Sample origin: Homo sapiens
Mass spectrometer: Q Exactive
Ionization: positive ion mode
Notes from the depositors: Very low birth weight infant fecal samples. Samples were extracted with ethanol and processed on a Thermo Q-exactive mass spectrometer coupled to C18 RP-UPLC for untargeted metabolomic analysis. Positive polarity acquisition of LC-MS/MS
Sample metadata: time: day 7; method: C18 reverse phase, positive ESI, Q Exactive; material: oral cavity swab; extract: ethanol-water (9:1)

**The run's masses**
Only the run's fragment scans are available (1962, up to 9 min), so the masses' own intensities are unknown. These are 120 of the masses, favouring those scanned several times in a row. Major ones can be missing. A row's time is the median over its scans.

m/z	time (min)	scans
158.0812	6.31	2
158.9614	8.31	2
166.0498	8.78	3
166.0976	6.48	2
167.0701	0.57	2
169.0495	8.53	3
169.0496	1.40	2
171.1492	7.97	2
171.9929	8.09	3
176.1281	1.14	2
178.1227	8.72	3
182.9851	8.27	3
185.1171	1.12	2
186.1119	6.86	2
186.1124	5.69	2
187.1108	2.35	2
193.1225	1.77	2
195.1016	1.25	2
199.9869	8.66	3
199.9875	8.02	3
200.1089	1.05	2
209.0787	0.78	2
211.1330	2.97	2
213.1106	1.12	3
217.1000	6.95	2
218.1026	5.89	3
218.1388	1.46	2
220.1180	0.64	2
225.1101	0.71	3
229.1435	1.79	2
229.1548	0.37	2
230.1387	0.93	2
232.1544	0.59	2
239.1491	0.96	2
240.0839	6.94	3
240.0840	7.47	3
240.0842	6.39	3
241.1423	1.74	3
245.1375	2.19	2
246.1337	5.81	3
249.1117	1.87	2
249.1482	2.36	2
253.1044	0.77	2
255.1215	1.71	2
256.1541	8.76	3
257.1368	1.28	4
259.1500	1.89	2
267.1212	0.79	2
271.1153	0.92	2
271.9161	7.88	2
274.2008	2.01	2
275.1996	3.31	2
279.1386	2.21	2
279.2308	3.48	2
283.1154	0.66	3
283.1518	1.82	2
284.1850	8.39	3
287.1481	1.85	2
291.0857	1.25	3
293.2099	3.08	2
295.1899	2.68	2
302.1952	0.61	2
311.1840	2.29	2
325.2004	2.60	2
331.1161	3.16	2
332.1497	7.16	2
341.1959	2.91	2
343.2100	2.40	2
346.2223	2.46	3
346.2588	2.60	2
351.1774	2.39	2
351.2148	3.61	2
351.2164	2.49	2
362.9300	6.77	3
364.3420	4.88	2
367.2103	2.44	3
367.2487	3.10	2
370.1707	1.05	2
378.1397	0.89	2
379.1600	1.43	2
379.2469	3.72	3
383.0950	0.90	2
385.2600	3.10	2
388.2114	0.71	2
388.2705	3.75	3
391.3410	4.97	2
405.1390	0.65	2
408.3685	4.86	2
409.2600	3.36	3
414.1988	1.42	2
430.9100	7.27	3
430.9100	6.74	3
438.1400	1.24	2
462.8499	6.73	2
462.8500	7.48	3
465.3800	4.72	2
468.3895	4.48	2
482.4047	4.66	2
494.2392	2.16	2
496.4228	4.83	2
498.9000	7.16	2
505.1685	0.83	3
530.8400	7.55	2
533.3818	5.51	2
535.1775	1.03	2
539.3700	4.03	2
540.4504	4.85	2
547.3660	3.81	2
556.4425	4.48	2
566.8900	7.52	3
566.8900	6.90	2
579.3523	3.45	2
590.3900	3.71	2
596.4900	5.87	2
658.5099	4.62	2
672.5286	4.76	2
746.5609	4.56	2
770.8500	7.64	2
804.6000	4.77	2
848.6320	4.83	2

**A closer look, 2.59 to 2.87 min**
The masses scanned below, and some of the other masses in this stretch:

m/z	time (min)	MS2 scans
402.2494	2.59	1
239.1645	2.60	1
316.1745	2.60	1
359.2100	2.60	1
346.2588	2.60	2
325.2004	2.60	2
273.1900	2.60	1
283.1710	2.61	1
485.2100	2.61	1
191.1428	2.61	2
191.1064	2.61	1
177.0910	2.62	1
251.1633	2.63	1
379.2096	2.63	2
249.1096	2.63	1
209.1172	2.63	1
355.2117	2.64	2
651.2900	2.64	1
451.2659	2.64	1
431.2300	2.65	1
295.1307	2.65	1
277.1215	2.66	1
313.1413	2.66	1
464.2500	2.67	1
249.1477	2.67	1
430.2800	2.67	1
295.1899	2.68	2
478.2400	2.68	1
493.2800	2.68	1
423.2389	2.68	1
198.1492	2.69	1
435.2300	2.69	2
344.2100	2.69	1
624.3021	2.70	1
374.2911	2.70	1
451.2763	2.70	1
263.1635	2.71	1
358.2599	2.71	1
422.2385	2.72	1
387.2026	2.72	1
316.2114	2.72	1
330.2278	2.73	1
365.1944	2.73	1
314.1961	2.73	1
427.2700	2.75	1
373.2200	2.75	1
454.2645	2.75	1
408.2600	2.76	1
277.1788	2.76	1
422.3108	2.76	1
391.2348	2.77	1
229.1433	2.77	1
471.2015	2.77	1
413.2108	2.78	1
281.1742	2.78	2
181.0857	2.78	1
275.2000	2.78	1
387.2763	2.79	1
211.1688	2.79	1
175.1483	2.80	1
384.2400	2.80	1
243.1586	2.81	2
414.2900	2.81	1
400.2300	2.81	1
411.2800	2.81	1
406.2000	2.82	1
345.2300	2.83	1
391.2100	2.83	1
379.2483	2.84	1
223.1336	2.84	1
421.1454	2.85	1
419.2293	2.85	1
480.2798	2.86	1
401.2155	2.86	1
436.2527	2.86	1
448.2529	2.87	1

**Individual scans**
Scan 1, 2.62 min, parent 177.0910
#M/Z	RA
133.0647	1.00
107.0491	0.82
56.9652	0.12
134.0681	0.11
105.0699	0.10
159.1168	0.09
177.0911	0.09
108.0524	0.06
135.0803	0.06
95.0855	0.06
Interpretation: The ion is C11H13O2+. Estimated probability 1.00.
Assigned peaks: 95.0855 = C7H11+ (loss of C4H2O2) | 105.0699 = C8H9+ (loss of C3H4O2) | 107.0491 = C7H7O+ (loss of C4H6O) | 133.0647 = C9H9O+ (loss of C2H4O) | 177.0911 = C11H13O2+ precursor

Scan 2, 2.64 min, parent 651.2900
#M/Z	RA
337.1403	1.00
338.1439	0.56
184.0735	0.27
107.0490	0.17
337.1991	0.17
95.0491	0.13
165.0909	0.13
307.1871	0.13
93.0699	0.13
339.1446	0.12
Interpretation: Fragments with one fitting formula: 93.0699 C7H9+. Formula: undetermined. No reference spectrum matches.

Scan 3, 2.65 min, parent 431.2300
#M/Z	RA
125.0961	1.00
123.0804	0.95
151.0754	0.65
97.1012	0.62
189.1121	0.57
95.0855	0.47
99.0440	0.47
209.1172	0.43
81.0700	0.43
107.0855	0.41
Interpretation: Ion formula probably C21H35O9+.
Assigned peaks: 81.0700 = C6H9+ | 95.0855 = C7H11+ | 97.1012 = C7H13+ | 99.0440 = C5H7O2+ | 107.0855 = C8H11+ | 151.0754 = C9H11O2+ | 189.1121 = C9H17O4+ | 209.1172 = C12H17O3+

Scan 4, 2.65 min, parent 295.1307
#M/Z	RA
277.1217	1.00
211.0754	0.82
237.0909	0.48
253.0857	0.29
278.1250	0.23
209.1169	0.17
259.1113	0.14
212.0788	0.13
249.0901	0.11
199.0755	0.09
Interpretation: C19H19O3+; most likely C19H18O3 as [M+H]+. No structure assigned. Estimated probability 0.88.
Possible structures for C19H18O3 [M+H]+ (probability): O=C1C=CCCc2ccc(O)c(c2)-c2cc(ccc2O)CC1: 0.08 | O=C1C=CCCCc2ccc(O)c(c2)-c2cc(ccc2O)C1: 0.07 | O=C1C=CCc2ccc(O)c(c2)-c2cc(ccc2O)CCC1: 0.04 | none of these: 0.81
Assigned peaks: 199.0755 = C13H11O2+ (loss of C6H8O) | 211.0754 = C14H11O2+ (loss of C5H8O) | 237.0909 = C16H13O2+ (loss of C3H6O) | 249.0901 = C17H13O2+ (loss of C2H6O) | 253.0857 = C16H13O3+ (loss of C3H6) | 259.1113 = C19H15O+ (loss of 2 H2O) | 277.1217 = C19H17O2+ (loss of H2O)

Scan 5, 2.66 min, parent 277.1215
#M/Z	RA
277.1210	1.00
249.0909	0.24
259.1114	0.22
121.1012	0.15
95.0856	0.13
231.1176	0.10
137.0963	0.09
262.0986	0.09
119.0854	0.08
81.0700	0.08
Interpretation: Elutes with scan 4, and together they fit one molecule, C19H18O3, as [M+H]+ there and [M+H-H2O]+ here. That would make the ion C19H17O2+.
Assigned peaks: 81.0700 = C6H9+ (loss of C13H8O2) | 95.0856 = C7H11+ (loss of C12H6O2) | 119.0854 = C9H11+ (loss of C10H6O2) | 231.1176 = C18H15+ (loss of CH2O2) | 249.0909 = C17H13O2+ (loss of C2H4) | 259.1114 = C19H15O+ (loss of H2O) | 262.0986 = C18H14O2+• | 277.1210 = C19H17O2+ precursor

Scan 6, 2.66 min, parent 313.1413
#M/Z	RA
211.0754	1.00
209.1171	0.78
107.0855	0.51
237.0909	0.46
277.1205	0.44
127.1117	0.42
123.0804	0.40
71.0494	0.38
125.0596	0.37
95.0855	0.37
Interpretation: Ion formula probably C19H21O4+. This ion alone may not settle the call. Estimated probability 0.76.
Assigned peaks: 71.0494 = C4H7O+ | 95.0855 = C7H11+ | 107.0855 = C8H11+ | 125.0596 = C7H9O2+ (loss of C12H12O2) | 127.1117 = C8H15O+ (loss of C11H6O3) | 209.1171 = C12H17O3+ (loss of C7H4O) | 211.0754 = C14H11O2+ (loss of C5H10O2) | 237.0909 = C16H13O2+ (loss of C3H8O2) | 277.1205 = C19H17O2+ (loss of 2 H2O)

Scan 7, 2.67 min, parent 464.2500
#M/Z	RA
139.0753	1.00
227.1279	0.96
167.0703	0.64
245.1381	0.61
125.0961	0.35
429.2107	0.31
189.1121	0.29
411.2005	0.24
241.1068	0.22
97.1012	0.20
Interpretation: Ion formula probably C21H38NO10+.
Assigned peaks: 97.1012 = C7H13+ | 139.0753 = C8H11O2+ | 167.0703 = C9H11O3+ | 189.1121 = C9H17O4+ | 227.1279 = C12H19O4+ | 241.1068 = C12H17O5+ | 245.1381 = C12H21O5+ | 411.2005 = C21H31O8+ (loss of 2 H2O + NH3) | 429.2107 = C21H33O9+ (loss of H2O + NH3)

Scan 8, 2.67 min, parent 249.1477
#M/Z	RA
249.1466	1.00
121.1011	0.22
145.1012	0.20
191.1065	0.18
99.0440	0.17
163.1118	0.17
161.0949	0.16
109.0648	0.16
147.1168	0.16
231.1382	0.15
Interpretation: The ion is C15H21O3+. A better scan would help confirm this. Estimated probability 0.98.
Assigned peaks: 99.0440 = C5H7O2+ (loss of C10H14O) | 109.0648 = C7H9O+ (loss of C8H12O2) | 145.1012 = C11H13+ (loss of C4H8O3) | 147.1168 = C11H15+ (loss of C4H6O3) | 163.1118 = C11H15O+ (loss of C4H6O2) | 191.1065 = C12H15O2+ (loss of C3H6O) | 231.1382 = C15H19O2+ (loss of H2O) | 249.1466 = C15H21O3+ precursor

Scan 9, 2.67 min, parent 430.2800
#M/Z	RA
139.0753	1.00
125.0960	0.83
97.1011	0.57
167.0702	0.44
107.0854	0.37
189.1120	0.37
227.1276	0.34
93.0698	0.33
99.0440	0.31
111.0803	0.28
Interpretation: C22H40NO7+; most likely C22H36O7 as [M+NH4]+. No structure assigned. Estimated probability 0.88.
Assigned peaks: 93.0698 = C7H9+ | 97.1011 = C7H13+ | 99.0440 = C5H7O2+ | 107.0854 = C8H11+ | 111.0803 = C7H11O+ | 139.0753 = C8H11O2+ | 167.0702 = C9H11O3+ | 189.1120 = C9H17O4+ | 227.1276 = C12H19O4+

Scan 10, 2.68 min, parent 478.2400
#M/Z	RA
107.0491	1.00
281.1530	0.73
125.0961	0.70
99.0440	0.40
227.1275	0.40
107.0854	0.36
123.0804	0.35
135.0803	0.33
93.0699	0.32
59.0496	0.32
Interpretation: C25H36NO8+; most likely C25H32O8 as [M+NH4]+. No structure assigned. A better scan would help confirm this. Estimated probability 0.73.
Assigned peaks: 59.0496 = C3H7O+ | 93.0699 = C7H9+ | 99.0440 = C5H7O2+ | 107.0491 = C7H7O+ | 107.0854 = C8H11+ | 227.1275 = C12H19O4+ | 281.1530 = C19H21O2+ (loss of C6H15NO6)

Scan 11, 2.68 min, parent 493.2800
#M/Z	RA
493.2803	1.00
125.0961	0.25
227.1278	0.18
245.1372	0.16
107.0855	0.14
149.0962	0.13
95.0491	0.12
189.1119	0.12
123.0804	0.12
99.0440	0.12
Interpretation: Ion formula probably C27H41O8+. Estimated probability 0.56.
Assigned peaks: 95.0491 = C6H7O+ | 99.0440 = C5H7O2+ | 107.0855 = C8H11+ | 149.0962 = C10H13O+ | 189.1119 = C9H17O4+ | 227.1278 = C12H19O4+ | 245.1372 = C12H21O5+ | 493.2803 = C27H41O8+ precursor

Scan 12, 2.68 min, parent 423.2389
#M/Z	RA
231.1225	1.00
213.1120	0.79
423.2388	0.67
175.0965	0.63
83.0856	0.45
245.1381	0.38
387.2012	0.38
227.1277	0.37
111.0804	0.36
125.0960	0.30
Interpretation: Fragments with one fitting formula: 83.0856 C6H11+. Ranked ion formulas (unconfirmed): C23H35O7+, score 0.32. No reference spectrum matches.

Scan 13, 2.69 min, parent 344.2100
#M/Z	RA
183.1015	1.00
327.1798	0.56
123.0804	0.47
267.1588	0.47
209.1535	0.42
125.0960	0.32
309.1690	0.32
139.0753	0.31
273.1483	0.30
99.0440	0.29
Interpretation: Formula: undetermined. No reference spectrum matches.

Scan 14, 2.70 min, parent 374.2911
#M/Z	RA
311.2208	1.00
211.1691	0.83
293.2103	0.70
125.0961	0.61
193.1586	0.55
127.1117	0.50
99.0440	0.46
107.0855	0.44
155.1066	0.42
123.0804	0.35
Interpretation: C20H40NO5+; most likely C20H36O5 as [M+NH4]+. No structure assigned. A better scan would help confirm this. Estimated probability 0.79.
Assigned peaks: 99.0440 = C5H7O2+ | 107.0855 = C8H11+ | 127.1117 = C8H15O+ | 155.1066 = C9H15O2+ | 193.1586 = C13H21O+ | 211.1691 = C13H23O2+ (loss of C7H17NO3) | 293.2103 = C18H29O3+ | 311.2208 = C18H31O4+

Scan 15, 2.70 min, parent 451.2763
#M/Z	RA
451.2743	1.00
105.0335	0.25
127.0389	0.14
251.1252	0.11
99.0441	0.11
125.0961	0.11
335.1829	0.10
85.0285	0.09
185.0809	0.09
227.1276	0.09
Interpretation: Fragments with one fitting formula: 85.0285 C4H5O2+. Formula: undetermined. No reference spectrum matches.

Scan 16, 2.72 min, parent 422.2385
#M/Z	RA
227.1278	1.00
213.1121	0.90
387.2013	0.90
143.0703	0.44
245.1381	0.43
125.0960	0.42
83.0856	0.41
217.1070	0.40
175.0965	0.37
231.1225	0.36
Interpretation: Ion formula probably C19H36NO9+.
Assigned peaks: 83.0856 = C6H11+ | 143.0703 = C7H11O3+ | 175.0965 = C8H15O4+ | 213.1121 = C11H17O4+ | 217.1070 = C10H17O5+ | 227.1278 = C12H19O4+ (loss of C7H17NO5) | 231.1225 = C11H19O5+ (loss of C8H17NO4) | 245.1381 = C12H21O5+ (loss of C7H15NO4) | 387.2013 = C19H31O8+ (loss of H2O + NH3)

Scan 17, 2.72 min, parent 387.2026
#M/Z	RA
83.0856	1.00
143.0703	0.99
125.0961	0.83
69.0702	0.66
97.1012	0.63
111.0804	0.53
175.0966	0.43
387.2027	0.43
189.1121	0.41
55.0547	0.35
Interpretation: Ion formula probably C19H31O8+. A better scan would help confirm this. Estimated probability 0.71.
Assigned peaks: 55.0547 = C4H7+ | 69.0702 = C5H9+ | 83.0856 = C6H11+ | 97.1012 = C7H13+ | 111.0804 = C7H11O+ | 143.0703 = C7H11O3+ | 175.0966 = C8H15O4+ | 189.1121 = C9H17O4+ (loss of C10H14O4) | 387.2027 = C19H31O8+ precursor

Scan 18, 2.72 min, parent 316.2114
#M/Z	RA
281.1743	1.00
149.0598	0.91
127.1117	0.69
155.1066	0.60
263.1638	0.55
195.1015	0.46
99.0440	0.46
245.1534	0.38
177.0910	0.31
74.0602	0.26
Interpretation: Ion formula probably C16H30NO5+. Estimated probability 0.78.
Assigned peaks: 99.0440 = C5H7O2+ | 127.1117 = C8H15O+ (loss of C8H15NO4) | 149.0598 = C9H9O2+ | 155.1066 = C9H15O2+ (loss of C7H15NO3) | 245.1534 = C16H21O2+ | 263.1638 = C16H23O3+ (loss of 2 H2O + NH3) | 281.1743 = C16H25O4+ (loss of H2O + NH3)

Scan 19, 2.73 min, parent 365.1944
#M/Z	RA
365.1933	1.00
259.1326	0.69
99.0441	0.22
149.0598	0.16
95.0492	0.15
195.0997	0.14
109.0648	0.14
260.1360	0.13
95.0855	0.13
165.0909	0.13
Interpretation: The ion is C20H29O6+. A better scan would help confirm this. Estimated probability 0.95.
Assigned peaks: 95.0492 = C6H7O+ | 95.0855 = C7H11+ | 99.0441 = C5H7O2+ | 109.0648 = C7H9O+ | 149.0598 = C9H9O2+ | 165.0909 = C10H13O2+ | 259.1326 = C16H19O3+ (loss of C4H10O3) | 365.1933 = C20H29O6+ precursor

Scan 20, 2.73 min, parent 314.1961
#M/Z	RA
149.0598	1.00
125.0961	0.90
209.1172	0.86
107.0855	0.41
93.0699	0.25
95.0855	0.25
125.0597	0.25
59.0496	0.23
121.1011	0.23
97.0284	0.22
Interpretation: Ion formula probably C16H28NO5+. This ion alone may not settle the call. Estimated probability 0.89.
Assigned peaks: 59.0496 = C3H7O+ | 93.0699 = C7H9+ | 95.0855 = C7H11+ | 97.0284 = C5H5O2+ | 107.0855 = C8H11+ | 125.0597 = C7H9O2+ (loss of C9H19NO3) | 149.0598 = C9H9O2+ | 209.1172 = C12H17O3+ (loss of C4H11NO2)

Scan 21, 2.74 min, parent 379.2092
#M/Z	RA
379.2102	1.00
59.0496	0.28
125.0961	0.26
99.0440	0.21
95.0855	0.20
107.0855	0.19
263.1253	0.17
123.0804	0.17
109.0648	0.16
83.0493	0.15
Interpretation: Ion formula probably C19H32NaO6+. This ion alone may not settle the call. Estimated probability 0.89.
Assigned peaks: 59.0496 = C3H7O+ | 83.0493 = C5H7O+ | 95.0855 = C7H11+ | 99.0440 = C5H7O2+ | 107.0855 = C8H11+ | 109.0648 = C7H9O+ | 263.1253 = C13H20NaO4+ (loss of C6H12O2) | 379.2102 = C19H32NaO6+ precursor

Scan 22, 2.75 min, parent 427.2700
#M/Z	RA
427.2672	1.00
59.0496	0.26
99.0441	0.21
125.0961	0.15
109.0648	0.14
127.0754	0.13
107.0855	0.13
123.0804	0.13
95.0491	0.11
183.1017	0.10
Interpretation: Fragments with one fitting formula: 107.0855 C8H11+, 59.0496 C3H7O+. Ranked ion formulas (unconfirmed): C23H39O7+, score 0.46; C24H35N4O3+, score 0.08. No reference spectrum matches. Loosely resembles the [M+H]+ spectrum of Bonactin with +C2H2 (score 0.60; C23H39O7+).

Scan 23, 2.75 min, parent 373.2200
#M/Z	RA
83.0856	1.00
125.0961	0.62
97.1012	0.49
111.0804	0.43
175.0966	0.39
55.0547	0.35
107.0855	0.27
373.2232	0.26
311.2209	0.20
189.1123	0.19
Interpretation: C19H33O7+; most likely C19H32O7 as [M+H]+. No structure assigned. Estimated probability 0.71.
Assigned peaks: 55.0547 = C4H7+ | 83.0856 = C6H11+ | 97.1012 = C7H13+ | 107.0855 = C8H11+ | 111.0804 = C7H11O+ | 175.0966 = C8H15O4+ (loss of C11H18O3) | 189.1123 = C9H17O4+ (loss of C10H16O3) | 311.2209 = C18H31O4+ (loss of CH2O3) | 373.2232 = C19H33O7+ precursor

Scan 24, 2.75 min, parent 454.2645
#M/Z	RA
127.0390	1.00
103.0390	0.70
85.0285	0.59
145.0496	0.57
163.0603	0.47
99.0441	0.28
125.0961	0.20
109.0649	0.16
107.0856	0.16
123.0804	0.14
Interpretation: C20H40NO10+; most likely C20H36O10 as [M+NH4]+. No structure assigned. Estimated probability 1.00.
Assigned peaks: 85.0285 = C4H5O2+ | 99.0441 = C5H7O2+ | 103.0390 = C4H7O3+ | 107.0856 = C8H11+ | 109.0649 = C7H9O+ | 127.0390 = C6H7O3+ | 145.0496 = C6H9O4+ | 163.0603 = C6H11O5+

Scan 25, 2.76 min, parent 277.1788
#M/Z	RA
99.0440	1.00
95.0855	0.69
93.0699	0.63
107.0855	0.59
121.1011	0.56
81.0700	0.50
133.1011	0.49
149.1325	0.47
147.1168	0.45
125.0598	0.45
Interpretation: Ion formula probably C15H26NaO3+. Estimated probability 0.59.
Assigned peaks: 81.0700 = C6H9+ (loss of C9H17NaO3) | 93.0699 = C7H9+ (loss of C8H17NaO3) | 95.0855 = C7H11+ (loss of C8H15NaO3) | 99.0440 = C5H7O2+ (loss of C10H19NaO) | 107.0855 = C8H11+ (loss of C7H15NaO3) | 125.0598 = C7H9O2+ (loss of C8H17NaO) | 147.1168 = C11H15+ | 149.1325 = C11H17+ (loss of C4H9NaO3)

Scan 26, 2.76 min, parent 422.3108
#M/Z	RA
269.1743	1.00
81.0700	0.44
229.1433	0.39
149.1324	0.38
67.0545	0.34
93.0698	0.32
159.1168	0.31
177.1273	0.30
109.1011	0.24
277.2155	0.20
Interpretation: The ion is C21H44NO7+. Estimated probability 0.97. Class: Fatty Acyls.
Assigned peaks: 67.0545 = C5H7+ | 81.0700 = C6H9+ | 93.0698 = C7H9+ | 109.1011 = C8H13+ | 149.1324 = C11H17+ | 159.1168 = C12H15+ | 177.1273 = C12H17O+ | 229.1433 = C12H21O4+ | 277.2155 = C18H29O2+

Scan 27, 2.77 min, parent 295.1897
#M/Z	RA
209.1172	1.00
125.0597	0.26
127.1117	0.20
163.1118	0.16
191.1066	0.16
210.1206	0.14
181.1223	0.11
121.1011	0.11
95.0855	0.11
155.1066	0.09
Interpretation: C17H27O4+; most likely C17H26O4 as [M+H]+. No structure assigned. Estimated probability 0.76.
Assigned peaks: 95.0855 = C7H11+ | 125.0597 = C7H9O2+ (loss of C10H18O2) | 127.1117 = C8H15O+ (loss of C9H12O3) | 155.1066 = C9H15O2+ (loss of C8H12O2) | 163.1118 = C11H15O+ (loss of C6H12O3) | 181.1223 = C11H17O2+ (loss of C6H10O2) | 191.1066 = C12H15O2+ (loss of C5H12O2) | 209.1172 = C12H17O3+ (loss of C5H10O)

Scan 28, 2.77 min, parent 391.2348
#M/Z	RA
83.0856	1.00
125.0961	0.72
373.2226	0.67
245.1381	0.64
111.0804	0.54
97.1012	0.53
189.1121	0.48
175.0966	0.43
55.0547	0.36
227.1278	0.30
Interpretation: Ion formula probably C19H35O8+.
Assigned peaks: 55.0547 = C4H7+ | 83.0856 = C6H11+ | 97.1012 = C7H13+ | 111.0804 = C7H11O+ | 175.0966 = C8H15O4+ | 189.1121 = C9H17O4+ | 227.1278 = C12H19O4+ (loss of C7H16O4) | 245.1381 = C12H21O5+ (loss of C7H14O3) | 373.2226 = C19H33O7+ (loss of H2O)

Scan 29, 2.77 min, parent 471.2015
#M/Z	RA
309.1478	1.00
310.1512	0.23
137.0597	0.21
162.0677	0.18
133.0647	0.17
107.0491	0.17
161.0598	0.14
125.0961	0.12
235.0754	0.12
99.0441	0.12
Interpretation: Ion formula probably C26H31O8+. Estimated probability 0.75.
Assigned peaks: 99.0441 = C5H7O2+ | 107.0491 = C7H7O+ | 133.0647 = C9H9O+ | 137.0597 = C8H9O2+ | 161.0598 = C10H9O2+ | 162.0677 = C10H10O2+• | 235.0754 = C16H11O2+ | 309.1478 = C20H21O3+ (loss of C6H10O5)

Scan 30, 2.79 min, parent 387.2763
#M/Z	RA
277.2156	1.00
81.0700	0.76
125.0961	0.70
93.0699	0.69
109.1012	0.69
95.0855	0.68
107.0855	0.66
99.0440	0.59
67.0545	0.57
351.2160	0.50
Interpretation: C21H39O6+; most likely C21H38O6 as [M+H]+. No structure assigned. Estimated probability 0.75.
Assigned peaks: 67.0545 = C5H7+ | 81.0700 = C6H9+ | 93.0699 = C7H9+ | 95.0855 = C7H11+ | 99.0440 = C5H7O2+ | 107.0855 = C8H11+ | 109.1012 = C8H13+ | 277.2156 = C18H29O2+

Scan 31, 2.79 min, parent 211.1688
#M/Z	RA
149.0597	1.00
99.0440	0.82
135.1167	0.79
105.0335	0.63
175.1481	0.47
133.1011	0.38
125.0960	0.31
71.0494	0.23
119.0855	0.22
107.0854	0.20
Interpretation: C13H23O2+; most likely C13H22O2 as [M+H]+. No structure assigned. Estimated probability 0.99.
Assigned peaks: 71.0494 = C4H7O+ (loss of C9H16O) | 99.0440 = C5H7O2+ (loss of C8H16) | 107.0854 = C8H11+ (loss of C5H12O2) | 135.1167 = C10H15+ (loss of C3H8O2) | 175.1481 = C13H19+ (loss of 2 H2O)

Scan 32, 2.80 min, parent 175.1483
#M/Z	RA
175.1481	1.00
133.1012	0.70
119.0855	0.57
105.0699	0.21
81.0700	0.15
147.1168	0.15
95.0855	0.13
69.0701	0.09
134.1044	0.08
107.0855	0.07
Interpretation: Appears at about the same time as scan 31, and together they fit one molecule, C13H22O2, as [M+H]+ there and [M+H-2H2O]+ here. So this ion is probably C13H19+.
Assigned peaks: 69.0701 = C5H9+ (loss of C8H10) | 81.0700 = C6H9+ (loss of C7H10) | 95.0855 = C7H11+ (loss of C6H8) | 105.0699 = C8H9+ (loss of C5H10) | 107.0855 = C8H11+ (loss of C5H8) | 119.0855 = C9H11+ (loss of C4H8) | 147.1168 = C11H15+ (loss of C2H4) | 175.1481 = C13H19+ precursor

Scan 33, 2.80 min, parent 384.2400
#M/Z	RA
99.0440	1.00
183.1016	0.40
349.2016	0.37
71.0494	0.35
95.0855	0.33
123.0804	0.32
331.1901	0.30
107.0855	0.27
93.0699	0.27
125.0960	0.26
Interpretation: C20H34NO6+; most likely C20H30O6 as [M+NH4]+. No structure assigned. Estimated probability 0.90.
Assigned peaks: 71.0494 = C4H7O+ | 93.0699 = C7H9+ | 95.0855 = C7H11+ | 99.0440 = C5H7O2+ | 107.0855 = C8H11+ | 183.1016 = C10H15O3+ | 331.1901 = C20H27O4+ (loss of 2 H2O + NH3) | 349.2016 = C20H29O5+ (loss of H2O + NH3)

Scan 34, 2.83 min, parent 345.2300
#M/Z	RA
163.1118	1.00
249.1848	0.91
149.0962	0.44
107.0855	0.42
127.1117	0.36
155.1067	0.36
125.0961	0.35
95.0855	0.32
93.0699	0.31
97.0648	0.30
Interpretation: The ion is C18H33O6+. Estimated probability 0.94.
Assigned peaks: 93.0699 = C7H9+ | 95.0855 = C7H11+ | 97.0648 = C6H9O+ | 107.0855 = C8H11+ | 127.1117 = C8H15O+ | 149.0962 = C10H13O+ | 155.1067 = C9H15O2+ (loss of C9H18O4) | 163.1118 = C11H15O+ | 249.1848 = C16H25O2+

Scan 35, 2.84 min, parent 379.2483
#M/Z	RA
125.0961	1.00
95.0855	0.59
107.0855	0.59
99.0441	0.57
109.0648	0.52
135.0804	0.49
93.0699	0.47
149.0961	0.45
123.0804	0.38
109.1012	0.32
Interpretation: The ion is C22H35O5+. Estimated probability 0.99.
Assigned peaks: 93.0699 = C7H9+ | 95.0855 = C7H11+ | 99.0441 = C5H7O2+ | 107.0855 = C8H11+ | 109.0648 = C7H9O+ | 109.1012 = C8H13+ | 149.0961 = C10H13O+

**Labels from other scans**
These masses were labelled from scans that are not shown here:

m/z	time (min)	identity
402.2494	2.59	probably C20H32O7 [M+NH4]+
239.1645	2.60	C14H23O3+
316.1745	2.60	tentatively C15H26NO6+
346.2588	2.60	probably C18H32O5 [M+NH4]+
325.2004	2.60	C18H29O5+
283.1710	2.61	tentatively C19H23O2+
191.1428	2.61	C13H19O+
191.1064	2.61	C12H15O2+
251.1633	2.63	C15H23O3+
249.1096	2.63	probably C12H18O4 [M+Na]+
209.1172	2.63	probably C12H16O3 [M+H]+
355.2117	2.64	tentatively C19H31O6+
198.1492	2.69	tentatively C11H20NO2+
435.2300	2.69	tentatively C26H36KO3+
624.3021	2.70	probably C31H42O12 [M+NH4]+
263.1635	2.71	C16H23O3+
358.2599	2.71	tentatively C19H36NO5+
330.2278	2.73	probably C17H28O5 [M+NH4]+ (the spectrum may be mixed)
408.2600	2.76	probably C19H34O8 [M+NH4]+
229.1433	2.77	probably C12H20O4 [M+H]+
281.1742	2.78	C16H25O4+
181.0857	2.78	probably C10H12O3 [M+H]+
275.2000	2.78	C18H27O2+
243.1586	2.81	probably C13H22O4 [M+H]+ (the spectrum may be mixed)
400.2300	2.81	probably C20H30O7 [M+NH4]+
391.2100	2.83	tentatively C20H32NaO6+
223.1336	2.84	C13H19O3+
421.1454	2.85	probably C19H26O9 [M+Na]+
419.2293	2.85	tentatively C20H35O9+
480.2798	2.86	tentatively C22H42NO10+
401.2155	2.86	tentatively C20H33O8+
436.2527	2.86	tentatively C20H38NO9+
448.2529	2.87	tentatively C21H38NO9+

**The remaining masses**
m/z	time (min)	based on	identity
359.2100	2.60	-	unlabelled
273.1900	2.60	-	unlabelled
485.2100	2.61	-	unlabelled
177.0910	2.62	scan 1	C11H13O2+
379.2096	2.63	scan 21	tentatively C19H32NaO6+
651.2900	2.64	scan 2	unlabelled
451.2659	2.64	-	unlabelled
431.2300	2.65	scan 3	tentatively C21H35O9+
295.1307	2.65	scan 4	probably C19H18O3 [M+H]+
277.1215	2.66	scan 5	probably C19H17O2+
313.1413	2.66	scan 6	tentatively C19H21O4+
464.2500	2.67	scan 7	tentatively C21H38NO10+
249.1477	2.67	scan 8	probably C15H21O3+
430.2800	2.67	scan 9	probably C22H36O7 [M+NH4]+
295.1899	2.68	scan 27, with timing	probably [M+H-H2O]+ of the molecule that gives 330.2278 (C17H28O5)
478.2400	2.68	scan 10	probably C25H32O8 [M+NH4]+
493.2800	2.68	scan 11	tentatively C27H41O8+
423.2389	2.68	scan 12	unlabelled
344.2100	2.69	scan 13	unlabelled
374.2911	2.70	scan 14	probably C20H36O5 [M+NH4]+
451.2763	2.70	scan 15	unlabelled
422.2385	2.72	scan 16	tentatively C19H36NO9+
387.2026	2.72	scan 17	tentatively C19H31O8+
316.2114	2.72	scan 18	tentatively C16H30NO5+
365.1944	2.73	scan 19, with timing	probably [M+H-H2O]+ of the molecule that gives 400.2300 (C20H30O7)
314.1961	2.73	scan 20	tentatively C16H28NO5+
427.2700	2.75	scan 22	unlabelled
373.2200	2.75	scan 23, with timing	probably [M+H-H2O]+ of the molecule that gives 408.2600 (C19H34O8)
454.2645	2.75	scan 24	probably C20H36O10 [M+NH4]+
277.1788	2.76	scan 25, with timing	tentatively C15H26NaO3+, though it may just be [M+H-2H2O]+ of the molecule that gives 330.2278 (C17H28O5)
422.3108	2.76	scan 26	C21H44NO7+
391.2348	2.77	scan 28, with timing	probably [M+H]+ of the molecule that gives 408.2600 (C19H34O8)
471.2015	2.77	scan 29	tentatively C26H31O8+
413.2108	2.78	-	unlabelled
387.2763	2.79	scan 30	probably C21H38O6 [M+H]+
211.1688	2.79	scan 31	probably C13H22O2 [M+H]+
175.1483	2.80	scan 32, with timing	probably [M+H-2H2O]+ of the molecule that gives 211.1688 (C13H22O2)
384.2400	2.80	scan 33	probably C20H30O6 [M+NH4]+
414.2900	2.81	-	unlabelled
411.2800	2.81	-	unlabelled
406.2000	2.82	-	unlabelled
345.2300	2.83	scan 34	C18H33O6+
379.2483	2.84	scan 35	C22H35O5+

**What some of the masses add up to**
- At 2.73 min, 2 masses probably come from one molecule, C17H28O5: 330.2278 [M+NH4]+ and 295.1899 [M+H-H2O]+.
- At 2.76 min, 3 masses probably come from one molecule, C19H34O8: 408.2600 [M+NH4]+, 391.2348 [M+H]+ and 373.2200 [M+H-H2O]+.
- At 2.79 min, 2 masses probably come from one molecule, C13H22O2: 211.1688 [M+H]+ and 175.1483 [M+H-2H2O]+.
- At 2.81 min, 2 masses probably come from one molecule, C20H30O7: 400.2300 [M+NH4]+ and 365.1944 [M+H-H2O]+.